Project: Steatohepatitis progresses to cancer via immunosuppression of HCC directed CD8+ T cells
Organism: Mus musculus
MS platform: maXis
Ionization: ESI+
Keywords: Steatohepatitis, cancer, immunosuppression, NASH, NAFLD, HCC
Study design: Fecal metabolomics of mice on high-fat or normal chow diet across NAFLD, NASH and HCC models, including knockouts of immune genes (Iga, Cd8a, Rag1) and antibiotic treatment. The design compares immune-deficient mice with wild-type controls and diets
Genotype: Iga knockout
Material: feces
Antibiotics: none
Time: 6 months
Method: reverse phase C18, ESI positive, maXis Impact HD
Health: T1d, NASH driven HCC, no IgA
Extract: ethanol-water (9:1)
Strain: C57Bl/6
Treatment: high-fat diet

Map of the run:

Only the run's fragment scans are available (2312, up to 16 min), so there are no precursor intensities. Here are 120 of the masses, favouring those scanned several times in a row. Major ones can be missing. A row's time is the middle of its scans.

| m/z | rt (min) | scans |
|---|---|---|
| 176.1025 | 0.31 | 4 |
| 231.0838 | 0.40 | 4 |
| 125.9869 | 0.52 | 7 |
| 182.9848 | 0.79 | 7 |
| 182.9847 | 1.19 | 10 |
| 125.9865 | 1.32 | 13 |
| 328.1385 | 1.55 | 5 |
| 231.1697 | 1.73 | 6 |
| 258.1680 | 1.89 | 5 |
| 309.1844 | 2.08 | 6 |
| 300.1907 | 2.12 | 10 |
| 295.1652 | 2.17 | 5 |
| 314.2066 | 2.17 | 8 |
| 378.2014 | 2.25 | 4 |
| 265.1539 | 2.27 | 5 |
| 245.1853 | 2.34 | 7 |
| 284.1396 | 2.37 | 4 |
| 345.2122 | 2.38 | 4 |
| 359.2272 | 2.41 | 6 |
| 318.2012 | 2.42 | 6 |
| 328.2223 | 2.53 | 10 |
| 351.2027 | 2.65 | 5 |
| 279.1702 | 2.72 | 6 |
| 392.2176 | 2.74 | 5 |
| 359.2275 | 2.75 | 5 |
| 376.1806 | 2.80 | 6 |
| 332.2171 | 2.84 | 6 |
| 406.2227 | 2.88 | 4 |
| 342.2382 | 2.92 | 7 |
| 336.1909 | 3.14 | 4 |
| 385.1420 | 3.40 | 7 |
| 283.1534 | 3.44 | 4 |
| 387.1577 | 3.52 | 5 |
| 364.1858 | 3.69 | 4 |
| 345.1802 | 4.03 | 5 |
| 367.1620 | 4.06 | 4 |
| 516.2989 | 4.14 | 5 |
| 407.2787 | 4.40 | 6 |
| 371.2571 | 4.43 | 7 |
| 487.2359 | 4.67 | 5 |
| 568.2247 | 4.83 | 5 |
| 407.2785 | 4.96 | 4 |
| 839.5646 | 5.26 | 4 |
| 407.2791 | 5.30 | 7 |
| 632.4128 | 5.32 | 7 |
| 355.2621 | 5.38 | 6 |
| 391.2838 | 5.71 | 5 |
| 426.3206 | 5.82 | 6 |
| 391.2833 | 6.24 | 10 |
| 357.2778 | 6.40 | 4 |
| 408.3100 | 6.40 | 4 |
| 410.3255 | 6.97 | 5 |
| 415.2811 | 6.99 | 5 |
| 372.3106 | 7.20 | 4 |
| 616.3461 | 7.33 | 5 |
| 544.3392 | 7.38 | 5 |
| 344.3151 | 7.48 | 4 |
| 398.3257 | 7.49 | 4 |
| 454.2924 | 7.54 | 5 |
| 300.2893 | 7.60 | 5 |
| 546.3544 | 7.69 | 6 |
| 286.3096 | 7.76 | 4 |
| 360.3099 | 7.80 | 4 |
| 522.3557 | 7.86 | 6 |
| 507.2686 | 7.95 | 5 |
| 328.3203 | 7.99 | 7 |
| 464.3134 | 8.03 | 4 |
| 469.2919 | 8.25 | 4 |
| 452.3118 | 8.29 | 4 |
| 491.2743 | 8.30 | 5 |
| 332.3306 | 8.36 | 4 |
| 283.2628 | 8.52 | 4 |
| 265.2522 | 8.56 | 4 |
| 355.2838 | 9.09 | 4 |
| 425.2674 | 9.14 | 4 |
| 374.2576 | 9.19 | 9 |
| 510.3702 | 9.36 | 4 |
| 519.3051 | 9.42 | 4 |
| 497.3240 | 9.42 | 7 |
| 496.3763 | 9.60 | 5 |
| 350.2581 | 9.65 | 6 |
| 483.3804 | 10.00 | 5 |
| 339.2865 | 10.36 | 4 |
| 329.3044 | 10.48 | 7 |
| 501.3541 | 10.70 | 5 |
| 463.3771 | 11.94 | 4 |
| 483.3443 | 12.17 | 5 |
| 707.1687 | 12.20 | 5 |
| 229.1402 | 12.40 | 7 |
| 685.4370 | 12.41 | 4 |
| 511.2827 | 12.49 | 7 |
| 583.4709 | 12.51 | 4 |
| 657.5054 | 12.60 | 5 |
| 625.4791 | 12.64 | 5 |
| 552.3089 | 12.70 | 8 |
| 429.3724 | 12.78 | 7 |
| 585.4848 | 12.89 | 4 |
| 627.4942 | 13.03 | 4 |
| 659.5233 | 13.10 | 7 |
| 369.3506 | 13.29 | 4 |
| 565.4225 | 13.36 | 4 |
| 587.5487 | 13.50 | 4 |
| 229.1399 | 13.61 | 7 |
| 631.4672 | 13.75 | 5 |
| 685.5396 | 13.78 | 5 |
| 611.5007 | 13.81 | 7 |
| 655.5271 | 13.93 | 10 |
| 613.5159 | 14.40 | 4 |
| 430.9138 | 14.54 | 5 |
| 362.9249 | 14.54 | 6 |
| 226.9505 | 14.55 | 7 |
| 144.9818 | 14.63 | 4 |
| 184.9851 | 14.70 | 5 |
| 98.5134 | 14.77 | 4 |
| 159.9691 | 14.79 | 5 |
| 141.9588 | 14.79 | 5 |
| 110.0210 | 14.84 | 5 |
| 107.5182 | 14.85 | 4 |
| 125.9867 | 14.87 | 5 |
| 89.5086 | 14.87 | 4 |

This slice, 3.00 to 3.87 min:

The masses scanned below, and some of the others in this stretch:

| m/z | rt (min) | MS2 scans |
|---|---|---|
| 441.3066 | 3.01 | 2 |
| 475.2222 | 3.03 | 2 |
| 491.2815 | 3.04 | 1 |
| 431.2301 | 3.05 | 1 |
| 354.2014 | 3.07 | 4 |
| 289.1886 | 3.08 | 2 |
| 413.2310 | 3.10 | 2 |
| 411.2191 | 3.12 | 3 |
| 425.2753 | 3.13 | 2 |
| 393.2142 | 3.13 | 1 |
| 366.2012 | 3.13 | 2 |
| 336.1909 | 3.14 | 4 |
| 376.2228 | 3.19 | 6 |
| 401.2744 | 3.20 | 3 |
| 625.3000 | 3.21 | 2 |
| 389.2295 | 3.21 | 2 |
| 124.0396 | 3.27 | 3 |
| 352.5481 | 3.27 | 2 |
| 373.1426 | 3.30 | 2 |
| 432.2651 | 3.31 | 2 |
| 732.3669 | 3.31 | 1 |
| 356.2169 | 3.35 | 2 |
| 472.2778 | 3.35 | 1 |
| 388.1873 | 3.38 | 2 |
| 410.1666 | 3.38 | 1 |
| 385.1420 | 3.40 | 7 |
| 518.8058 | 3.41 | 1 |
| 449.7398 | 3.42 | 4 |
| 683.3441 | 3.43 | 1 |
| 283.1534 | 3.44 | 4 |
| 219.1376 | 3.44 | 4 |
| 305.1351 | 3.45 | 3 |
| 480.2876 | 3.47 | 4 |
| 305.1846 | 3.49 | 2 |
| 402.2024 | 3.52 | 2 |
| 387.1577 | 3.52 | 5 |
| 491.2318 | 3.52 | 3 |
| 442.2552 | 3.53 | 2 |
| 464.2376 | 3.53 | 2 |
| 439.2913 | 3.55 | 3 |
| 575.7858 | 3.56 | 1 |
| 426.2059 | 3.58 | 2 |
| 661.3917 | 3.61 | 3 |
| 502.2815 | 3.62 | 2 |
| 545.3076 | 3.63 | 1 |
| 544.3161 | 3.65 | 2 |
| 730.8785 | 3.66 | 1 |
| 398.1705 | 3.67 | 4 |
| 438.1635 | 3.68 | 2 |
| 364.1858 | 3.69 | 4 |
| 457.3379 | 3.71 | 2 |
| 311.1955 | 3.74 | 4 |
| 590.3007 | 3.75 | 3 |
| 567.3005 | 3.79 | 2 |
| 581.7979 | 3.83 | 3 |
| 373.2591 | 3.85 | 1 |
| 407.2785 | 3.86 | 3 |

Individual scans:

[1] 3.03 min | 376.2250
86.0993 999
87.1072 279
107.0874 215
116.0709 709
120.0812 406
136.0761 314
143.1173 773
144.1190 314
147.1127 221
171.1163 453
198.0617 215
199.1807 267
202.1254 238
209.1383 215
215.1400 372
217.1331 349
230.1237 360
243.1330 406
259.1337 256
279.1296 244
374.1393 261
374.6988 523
By mass alone: 171.1163 C13H15+, 147.1127 C6H15N2O2+, 136.0761 C8H10NO+, 120.0812 C8H10N+, 116.0709 C5H10NO2+.

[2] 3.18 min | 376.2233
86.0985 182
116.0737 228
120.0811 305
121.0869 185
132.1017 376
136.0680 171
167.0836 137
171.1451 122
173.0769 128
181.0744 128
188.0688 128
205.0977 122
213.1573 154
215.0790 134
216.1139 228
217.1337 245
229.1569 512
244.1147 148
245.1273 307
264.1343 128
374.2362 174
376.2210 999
Ion formula probably C20H30N3O4+.

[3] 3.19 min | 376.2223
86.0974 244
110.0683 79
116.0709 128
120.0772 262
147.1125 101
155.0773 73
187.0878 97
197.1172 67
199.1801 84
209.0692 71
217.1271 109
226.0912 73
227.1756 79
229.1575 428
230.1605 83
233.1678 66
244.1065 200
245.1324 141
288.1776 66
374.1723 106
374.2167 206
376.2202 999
By mass alone: 147.1125 C6H15N2O2+, 116.0709 C5H10NO2+.

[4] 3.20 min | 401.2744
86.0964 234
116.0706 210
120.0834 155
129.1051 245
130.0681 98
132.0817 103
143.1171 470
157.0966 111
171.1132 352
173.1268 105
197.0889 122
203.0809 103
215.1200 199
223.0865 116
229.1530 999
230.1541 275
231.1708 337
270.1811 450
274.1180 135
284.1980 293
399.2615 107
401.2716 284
Ion C19H37N4O5+, likely [M+H]+ of C19H36N4O5; structure open.

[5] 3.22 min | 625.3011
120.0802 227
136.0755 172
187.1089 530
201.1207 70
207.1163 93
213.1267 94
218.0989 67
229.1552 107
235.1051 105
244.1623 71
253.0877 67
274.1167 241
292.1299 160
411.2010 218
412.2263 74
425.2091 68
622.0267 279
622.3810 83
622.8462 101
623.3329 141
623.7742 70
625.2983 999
By mass alone: 136.0755 C8H10NO+, 120.0802 C8H10N+.

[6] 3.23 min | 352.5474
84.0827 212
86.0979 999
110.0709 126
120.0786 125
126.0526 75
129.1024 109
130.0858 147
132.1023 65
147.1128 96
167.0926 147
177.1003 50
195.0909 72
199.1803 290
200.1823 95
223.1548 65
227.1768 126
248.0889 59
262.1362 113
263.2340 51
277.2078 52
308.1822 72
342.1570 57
By mass alone: 147.1128 C6H15N2O2+, 132.1023 C6H14NO2+, 129.1024 C6H13N2O+, 110.0709 C5H8N3+.

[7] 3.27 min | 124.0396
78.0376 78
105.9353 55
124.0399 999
Composition C6H6NO2+; not identified further. A better scan would help confirm this.

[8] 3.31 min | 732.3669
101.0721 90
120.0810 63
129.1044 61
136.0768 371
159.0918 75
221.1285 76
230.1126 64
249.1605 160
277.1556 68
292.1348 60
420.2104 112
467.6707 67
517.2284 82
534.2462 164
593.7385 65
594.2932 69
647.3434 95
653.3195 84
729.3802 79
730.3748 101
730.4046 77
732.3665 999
By mass alone: 159.0918 C10H11N2+, 120.0810 C8H10N+.

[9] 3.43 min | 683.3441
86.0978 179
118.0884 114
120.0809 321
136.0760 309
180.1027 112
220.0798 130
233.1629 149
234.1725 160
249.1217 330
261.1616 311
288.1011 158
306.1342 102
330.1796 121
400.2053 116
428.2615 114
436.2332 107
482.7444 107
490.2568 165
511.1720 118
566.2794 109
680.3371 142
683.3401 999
By mass alone: 136.0760 C8H10NO+, 120.0809 C8H10N+.

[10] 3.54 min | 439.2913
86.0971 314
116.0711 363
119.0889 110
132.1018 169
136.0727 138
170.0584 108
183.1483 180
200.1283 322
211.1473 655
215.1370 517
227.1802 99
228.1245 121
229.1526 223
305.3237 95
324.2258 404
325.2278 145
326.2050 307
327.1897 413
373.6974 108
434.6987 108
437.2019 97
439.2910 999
Ion C22H39N4O5+, likely [M+H]+ of C22H38N4O5; structure open. Confidence 0.91. Likely class: Polypeptides.
Ranked candidates for C22H38N4O5 [M+H]+: CCC(C)C(N)C(=O)N1CCCC1C(=O)NC(CC(C)C)C(=O)N1CCCC1C(=O)O (in silico): 0.05 | CC(C)CC(N)C(=O)N1CCCC1C(=O)NC(CC(C)C)C(=O)N1CCCC1C(=O)O (in silico): 0.04 | CCC(C)C(NC(=O)C1CCCN1C(=O)C(N)CC(C)C)C(=O)N1CCCC1C(=O)O (in silico): 0.03 | none of these: 0.88
Annotated peaks: 86.0971: C5H12N+ | 116.0711: C5H10NO2+ | 132.1018: C6H14NO2+ | 170.0584: C9H6N4+• | 183.1483: C10H19N2O+ | 200.1283: C10H18NO3+ | 211.1473: C16H19+ | 227.1802: C17H23+ | 228.1245: C14H16N2O+• | 327.1897: C16H27N2O5+ (loss of C6H12N2) | 439.2910: precursor

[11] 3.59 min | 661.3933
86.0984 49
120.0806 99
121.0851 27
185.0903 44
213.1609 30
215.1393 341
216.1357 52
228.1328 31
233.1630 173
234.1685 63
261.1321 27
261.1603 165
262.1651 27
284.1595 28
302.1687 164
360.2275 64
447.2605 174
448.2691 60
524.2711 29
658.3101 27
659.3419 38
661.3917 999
Ion C33H53N6O8+, likely [M+H]+ of C33H52N6O8; structure open. Confidence 0.93.
Ranked candidates for C33H52N6O8 [M+H]+: CC(C)CC(NC(=O)C(N)Cc1ccccc1)C(=O)NC(C(=O)NC(CO)C(=O)N1CCCC1C(=O)NC(C(=O)O)C(C)C)C(C)C (in silico): 0.09 | CCC(C)C(NC(=O)C(N)Cc1ccccc1)C(=O)NC(C(=O)NC(CO)C(=O)N1CCCC1C(=O)NC(C(=O)O)C(C)C)C(C)C (in silico): 0.05 | none of these: 0.86
Annotated peaks: 120.0806: C8H10N+ | 185.0903: C6H11N5O2+• | 215.1393: C10H19N2O3+ | 233.1630: C12H19N5+• | 261.1321: C12H21O6+ | 261.1603: C15H21N2O2+ | 284.1595: C13H22N3O4+ | 302.1687: C11H22N6O4+• | 360.2275: C20H30N3O3+ | 447.2605: C23H35N4O5+ | 448.2691: C25H38NO6+ | 524.2711: C24H38N5O8+ (loss of C9H15N) | 661.3917: precursor

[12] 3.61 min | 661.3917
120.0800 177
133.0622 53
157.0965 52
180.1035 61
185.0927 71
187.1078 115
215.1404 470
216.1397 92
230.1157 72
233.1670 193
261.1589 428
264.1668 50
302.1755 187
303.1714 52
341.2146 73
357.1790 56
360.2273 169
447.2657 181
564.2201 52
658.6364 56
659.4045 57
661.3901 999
Ion C33H53N6O8+, likely [M+H]+ of C33H52N6O8; structure open. Confidence 0.91.
Ranked candidates for C33H52N6O8 [M+H]+: CC(C)CC(NC(=O)C(N)Cc1ccccc1)C(=O)NC(C(=O)NC(CO)C(=O)N1CCCC1C(=O)NC(C(=O)O)C(C)C)C(C)C (in silico): 0.09 | CCC(C)C(NC(=O)C(N)Cc1ccccc1)C(=O)NC(C(=O)NC(CO)C(=O)N1CCCC1C(=O)NC(C(=O)O)C(C)C)C(C)C (in silico): 0.05 | none of these: 0.86
Annotated peaks: 120.0800: C8H10N+ | 157.0965: C7H13N2O2+ | 185.0927: C8H13N2O3+ | 187.1078: C8H15N2O3+ | 261.1589: C15H21N2O2+ | 264.1668: C9H22N5O4+ | 302.1755: C18H24NO3+ | 303.1714: C17H23N2O3+ | 341.2146: C11H29N6O6+ | 360.2273: C20H30N3O3+ | 661.3901: precursor

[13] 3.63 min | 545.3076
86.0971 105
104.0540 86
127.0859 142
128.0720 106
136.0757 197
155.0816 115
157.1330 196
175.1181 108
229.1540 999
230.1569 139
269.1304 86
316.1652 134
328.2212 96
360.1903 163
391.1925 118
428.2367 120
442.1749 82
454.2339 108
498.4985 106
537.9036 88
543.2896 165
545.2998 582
By mass alone: 155.0816 C7H11N2O2+, 136.0757 C8H10NO+, 86.0971 C5H12N+.

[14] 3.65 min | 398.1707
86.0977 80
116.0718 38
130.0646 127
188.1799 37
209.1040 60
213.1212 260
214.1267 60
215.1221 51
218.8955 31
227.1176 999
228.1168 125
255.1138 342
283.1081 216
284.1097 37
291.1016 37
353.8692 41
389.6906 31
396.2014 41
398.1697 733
Ion C21H24N3O5+, likely [M+H]+ of C21H23N3O5; structure open. A better scan would help confirm this. Confidence 0.73.
Annotated peaks: 130.0646: C9H8N+ | 227.1176: C14H15N2O+ (loss of C7H9NO4) | 283.1081: C16H15N2O3+ (loss of C5H9NO2) | 398.1697: precursor

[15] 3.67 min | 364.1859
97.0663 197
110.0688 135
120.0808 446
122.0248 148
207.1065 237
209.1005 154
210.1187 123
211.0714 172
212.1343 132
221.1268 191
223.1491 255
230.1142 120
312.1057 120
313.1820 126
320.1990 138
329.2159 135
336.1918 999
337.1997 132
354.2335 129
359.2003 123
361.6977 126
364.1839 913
Mass differences fit CO to 336.1918. By mass alone: 120.0808 C8H10N+.

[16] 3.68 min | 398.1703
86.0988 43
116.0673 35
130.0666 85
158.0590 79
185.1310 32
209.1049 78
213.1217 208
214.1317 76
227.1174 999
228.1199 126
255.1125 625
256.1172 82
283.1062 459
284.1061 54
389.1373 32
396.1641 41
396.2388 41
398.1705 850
Ion C21H24N3O5+, likely [M+H]+ of C21H23N3O5; structure open. Confidence 0.83.
Ranked candidates for C21H23N3O5 [M+H]+: O=C(Cc1c[nH]c2ccccc12)C(=O)N1CCCC1C(=O)N1CCCC1C(=O)O (in silico): 0.21 | none of these: 0.79
Annotated peaks: 158.0590: C10H8NO+ | 227.1174: C14H15N2O+ (loss of C7H9NO4) | 255.1125: C15H15N2O2+ (loss of C6H9NO3) | 283.1062: C16H15N2O3+ (loss of C5H9NO2) | 284.1061: C20H14NO+ | 398.1705: precursor

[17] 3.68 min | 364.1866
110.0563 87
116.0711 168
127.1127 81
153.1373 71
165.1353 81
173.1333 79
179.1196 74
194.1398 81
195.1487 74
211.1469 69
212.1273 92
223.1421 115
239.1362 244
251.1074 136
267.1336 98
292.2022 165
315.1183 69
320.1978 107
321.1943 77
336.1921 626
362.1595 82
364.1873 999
Ion formula probably C18H26N3O5+. A better scan would help confirm this. Confidence 0.88.
Annotated peaks: 116.0711: C5H10NO2+ | 195.1487: C11H19N2O+ (loss of C7H7NO4) | 211.1469: C16H19+ (loss of C2H7N3O5) | 212.1273: C11H18NO3+ (loss of C7H8N2O2) | 251.1074: C17H15O2+ | 267.1336: C13H19N2O4+ (loss of C5H7NO) | 292.2022: C16H26N3O2+ (loss of C2O3) | 320.1978: C17H26N3O3+ (loss of CO2) | 336.1921: C17H26N3O4+ (loss of CO) | 364.1873: precursor

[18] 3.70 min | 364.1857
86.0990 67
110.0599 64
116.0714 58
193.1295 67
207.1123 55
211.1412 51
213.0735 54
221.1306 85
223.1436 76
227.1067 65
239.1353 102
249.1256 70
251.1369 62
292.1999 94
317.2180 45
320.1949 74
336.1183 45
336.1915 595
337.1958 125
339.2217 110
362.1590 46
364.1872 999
Ion formula probably C18H26N3O5+. A better scan would help confirm this. Confidence 0.90.
Annotated peaks: 110.0599: C6H8NO+ | 116.0714: C5H10NO2+ | 207.1123: C11H15N2O2+ (loss of C7H11NO3) | 223.1436: C12H19N2O2+ (loss of C6H7NO3) | 227.1067: C15H15O2+ (loss of C3H11N3O3) | 249.1256: C16H15N3+• | 336.1915: C17H26N3O4+ (loss of CO) | 364.1872: precursor

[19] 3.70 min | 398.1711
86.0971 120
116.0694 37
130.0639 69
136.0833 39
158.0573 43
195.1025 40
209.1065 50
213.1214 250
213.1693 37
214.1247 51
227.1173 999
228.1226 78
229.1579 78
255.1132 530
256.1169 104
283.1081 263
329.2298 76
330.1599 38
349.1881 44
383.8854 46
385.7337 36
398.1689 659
Ion C21H24N3O5+, likely [M+H]+ of C21H23N3O5; structure open. Confidence 0.81.
Ranked candidates for C21H23N3O5 [M+H]+: O=C(Cc1c[nH]c2ccccc12)C(=O)N1CCCC1C(=O)N1CCCC1C(=O)O (in silico): 0.21 | none of these: 0.79
Annotated peaks: 86.0971: C5H12N+ | 209.1065: C14H13N2+ (loss of C7H11NO5) | 227.1173: C14H15N2O+ (loss of C7H9NO4) | 229.1579: C16H21O+ (loss of C5H3N3O4) | 255.1132: C15H15N2O2+ (loss of C6H9NO3) | 283.1081: C16H15N2O3+ (loss of C5H9NO2) | 398.1689: precursor

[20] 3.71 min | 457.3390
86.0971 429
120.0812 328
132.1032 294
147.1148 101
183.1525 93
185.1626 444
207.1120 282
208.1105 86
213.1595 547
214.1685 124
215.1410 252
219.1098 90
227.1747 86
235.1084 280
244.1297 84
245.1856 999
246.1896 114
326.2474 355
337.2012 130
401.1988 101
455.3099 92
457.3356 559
Ion C23H45N4O5+, likely [M+H]+ of C23H44N4O5; structure open. A better scan would help confirm this. Confidence 0.92.
Annotated peaks: 86.0971: C5H12N+ | 120.0812: C8H10N+ | 207.1120: C11H15N2O2+ | 213.1595: C11H21N2O2+ | 215.1410: C13H17N3+• | 227.1747: C12H23N2O2+ | 235.1084: C12H15N2O3+ | 244.1297: C10H18N3O4+ | 245.1856: C12H25N2O3+ | 326.2474: C22H32NO+ | 457.3356: precursor

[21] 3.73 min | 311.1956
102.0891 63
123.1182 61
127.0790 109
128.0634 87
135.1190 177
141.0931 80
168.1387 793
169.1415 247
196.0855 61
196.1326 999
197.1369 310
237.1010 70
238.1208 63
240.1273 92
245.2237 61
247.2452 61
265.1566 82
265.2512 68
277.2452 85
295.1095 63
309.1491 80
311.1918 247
Ion C16H27N2O4+, likely [M+H]+ of C16H26N2O4; structure open. Confidence 0.80. Likely class: Carboxylic acids and derivatives.
Annotated peaks: 168.1387: C10H18NO+ (loss of C6H9NO3) | 196.1326: C11H18NO2+ (loss of C5H9NO2)

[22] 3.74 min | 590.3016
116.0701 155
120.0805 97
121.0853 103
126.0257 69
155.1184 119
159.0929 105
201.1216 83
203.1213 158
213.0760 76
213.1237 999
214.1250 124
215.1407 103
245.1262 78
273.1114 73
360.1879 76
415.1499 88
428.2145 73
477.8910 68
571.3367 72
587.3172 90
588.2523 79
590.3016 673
Ion C29H44N5O6S+, likely [M+H]+ of C29H43N5O6S; structure open. A better scan would help confirm this. Confidence 0.82.
Ranked candidates for C29H43N5O6S [M+H]+: CSCCC(NC(=O)C(N)C(C)C)C(=O)NC(Cc1ccccc1)C(=O)N1CCCC1C(=O)N1CCCC1C(=O)O (in silico): 0.16 | none of these: 0.84
Annotated peaks: 116.0701: C5H10NO2+ | 120.0805: C8H10N+ | 121.0853: C5H13O3+ | 155.1184: C8H15N2O+ | 203.1213: C9H19N2OS+ | 213.1237: C10H17N2O3+ | 215.1407: C13H17N3+• | 360.1879: C14H26N5O6+ | 428.2145: C27H30N3S+ | 590.3016: precursor

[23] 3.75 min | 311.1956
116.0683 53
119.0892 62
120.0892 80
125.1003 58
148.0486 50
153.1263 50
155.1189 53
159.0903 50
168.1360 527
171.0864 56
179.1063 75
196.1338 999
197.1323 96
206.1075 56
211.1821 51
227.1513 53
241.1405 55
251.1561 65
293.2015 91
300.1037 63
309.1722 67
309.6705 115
Ion C16H27N2O4+, likely [M+H]+ of C16H26N2O4; structure open. Confidence 0.79.
Annotated peaks: 153.1263: C10H17O+ (loss of C6H10N2O3) | 179.1063: C11H15O2+ (loss of C5H12N2O2) | 196.1338: C11H18NO2+ (loss of C5H9NO2) | 197.1323: C15H17+

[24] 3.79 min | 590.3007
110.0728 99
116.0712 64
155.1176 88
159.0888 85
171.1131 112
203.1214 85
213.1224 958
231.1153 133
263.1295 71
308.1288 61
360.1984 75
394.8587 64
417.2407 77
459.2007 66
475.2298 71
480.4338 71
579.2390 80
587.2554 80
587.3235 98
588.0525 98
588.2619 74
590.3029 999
Ion C29H44N5O6S+, likely [M+H]+ of C29H43N5O6S; structure open. A better scan would help confirm this. Confidence 0.81.
Ranked candidates for C29H43N5O6S [M+H]+: CSCCC(NC(=O)C(N)C(C)C)C(=O)NC(Cc1ccccc1)C(=O)N1CCCC1C(=O)N1CCCC1C(=O)O (in silico): 0.16 | none of these: 0.84
Annotated peaks: 116.0712: C5H10NO2+ | 155.1176: C8H15N2O+ | 171.1131: C8H15N2O2+ | 203.1214: C9H19N2OS+ | 213.1224: C10H17N2O3+ | 231.1153: C10H19N2O2S+ | 308.1288: C19H18NO3+ | 360.1984: C21H30NO2S+ | 590.3029: precursor

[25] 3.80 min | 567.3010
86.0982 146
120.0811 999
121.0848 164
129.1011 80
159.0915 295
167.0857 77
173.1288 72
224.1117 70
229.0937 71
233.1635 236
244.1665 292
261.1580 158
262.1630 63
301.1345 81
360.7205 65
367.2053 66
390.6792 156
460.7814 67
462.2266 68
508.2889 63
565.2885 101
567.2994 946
By mass alone: 159.0915 C10H11N2+, 120.0811 C8H10N+.

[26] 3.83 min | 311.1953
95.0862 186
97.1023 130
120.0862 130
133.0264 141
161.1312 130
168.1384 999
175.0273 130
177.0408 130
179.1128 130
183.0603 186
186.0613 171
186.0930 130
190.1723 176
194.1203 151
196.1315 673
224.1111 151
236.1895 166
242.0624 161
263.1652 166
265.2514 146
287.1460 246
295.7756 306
Ion formula probably C16H27N2O4+. A better scan would help confirm this.

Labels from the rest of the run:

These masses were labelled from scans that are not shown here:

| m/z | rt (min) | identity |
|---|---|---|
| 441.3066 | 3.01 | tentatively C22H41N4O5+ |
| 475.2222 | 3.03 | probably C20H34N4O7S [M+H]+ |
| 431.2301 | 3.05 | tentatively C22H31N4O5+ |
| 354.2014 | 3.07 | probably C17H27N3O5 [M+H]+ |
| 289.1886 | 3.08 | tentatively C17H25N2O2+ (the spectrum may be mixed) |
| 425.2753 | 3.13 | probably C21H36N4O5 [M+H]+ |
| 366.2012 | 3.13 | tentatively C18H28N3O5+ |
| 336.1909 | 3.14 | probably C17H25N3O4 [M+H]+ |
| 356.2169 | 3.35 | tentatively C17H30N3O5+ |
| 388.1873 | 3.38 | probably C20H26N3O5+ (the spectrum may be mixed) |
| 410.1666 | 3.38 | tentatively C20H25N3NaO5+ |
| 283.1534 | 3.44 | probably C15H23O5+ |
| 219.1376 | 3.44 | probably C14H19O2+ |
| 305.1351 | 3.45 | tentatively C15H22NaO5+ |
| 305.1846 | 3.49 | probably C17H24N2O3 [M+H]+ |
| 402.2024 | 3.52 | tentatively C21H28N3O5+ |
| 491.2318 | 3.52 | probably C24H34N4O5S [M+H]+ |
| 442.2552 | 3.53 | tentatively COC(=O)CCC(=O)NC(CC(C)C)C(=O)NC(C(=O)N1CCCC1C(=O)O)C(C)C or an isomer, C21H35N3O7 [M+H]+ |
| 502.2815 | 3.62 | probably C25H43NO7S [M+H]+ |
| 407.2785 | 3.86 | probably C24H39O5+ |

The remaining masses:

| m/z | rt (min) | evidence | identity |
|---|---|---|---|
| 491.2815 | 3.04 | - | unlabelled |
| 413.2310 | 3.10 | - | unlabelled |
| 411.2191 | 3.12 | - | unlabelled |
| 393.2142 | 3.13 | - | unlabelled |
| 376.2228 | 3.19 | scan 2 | tentatively C20H30N3O4+ |
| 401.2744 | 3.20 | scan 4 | probably C19H36N4O5 [M+H]+ |
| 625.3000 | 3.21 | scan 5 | unlabelled |
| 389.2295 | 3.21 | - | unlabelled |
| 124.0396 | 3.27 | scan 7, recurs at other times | probably C6H6NO2+ (perhaps background, or a peak's tail) |
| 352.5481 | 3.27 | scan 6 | unlabelled |
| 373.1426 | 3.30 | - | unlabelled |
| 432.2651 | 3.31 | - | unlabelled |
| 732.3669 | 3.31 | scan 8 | unlabelled |
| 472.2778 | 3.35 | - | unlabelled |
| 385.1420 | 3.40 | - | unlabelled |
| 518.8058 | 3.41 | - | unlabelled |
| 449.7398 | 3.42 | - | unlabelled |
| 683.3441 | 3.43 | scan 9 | unlabelled |
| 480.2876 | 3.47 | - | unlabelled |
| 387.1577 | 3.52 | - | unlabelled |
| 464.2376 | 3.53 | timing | probably [M+Na]+ of the molecule that gives 442.2552 (C21H35N3O7) |
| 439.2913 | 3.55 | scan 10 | probably C22H38N4O5 [M+H]+ |
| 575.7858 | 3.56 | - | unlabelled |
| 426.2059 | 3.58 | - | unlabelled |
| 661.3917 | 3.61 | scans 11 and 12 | probably C33H52N6O8 [M+H]+ |
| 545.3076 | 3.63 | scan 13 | unlabelled |
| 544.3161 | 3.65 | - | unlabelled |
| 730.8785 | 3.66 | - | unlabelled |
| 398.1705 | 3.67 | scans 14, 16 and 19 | probably C21H23N3O5 [M+H]+ |
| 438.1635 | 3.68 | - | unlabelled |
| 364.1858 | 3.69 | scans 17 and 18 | tentatively C18H26N3O5+ |
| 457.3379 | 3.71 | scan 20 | probably C23H44N4O5 [M+H]+ |
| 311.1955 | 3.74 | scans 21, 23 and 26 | probably C16H26N2O4 [M+H]+ |
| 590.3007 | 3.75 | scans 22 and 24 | probably C29H43N5O6S [M+H]+ |
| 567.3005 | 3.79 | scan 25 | unlabelled |
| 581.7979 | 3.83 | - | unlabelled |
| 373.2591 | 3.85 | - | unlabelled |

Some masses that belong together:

- At 3.53 min, 2 masses probably come from one molecule, tentatively COC(=O)CCC(=O)NC(CC(C)C)C(=O)NC(C(=O)N1CCCC1C(=O)O)C(C)C or an isomer (C21H35N3O7): 442.2552 [M+H]+ and 464.2376 [M+Na]+.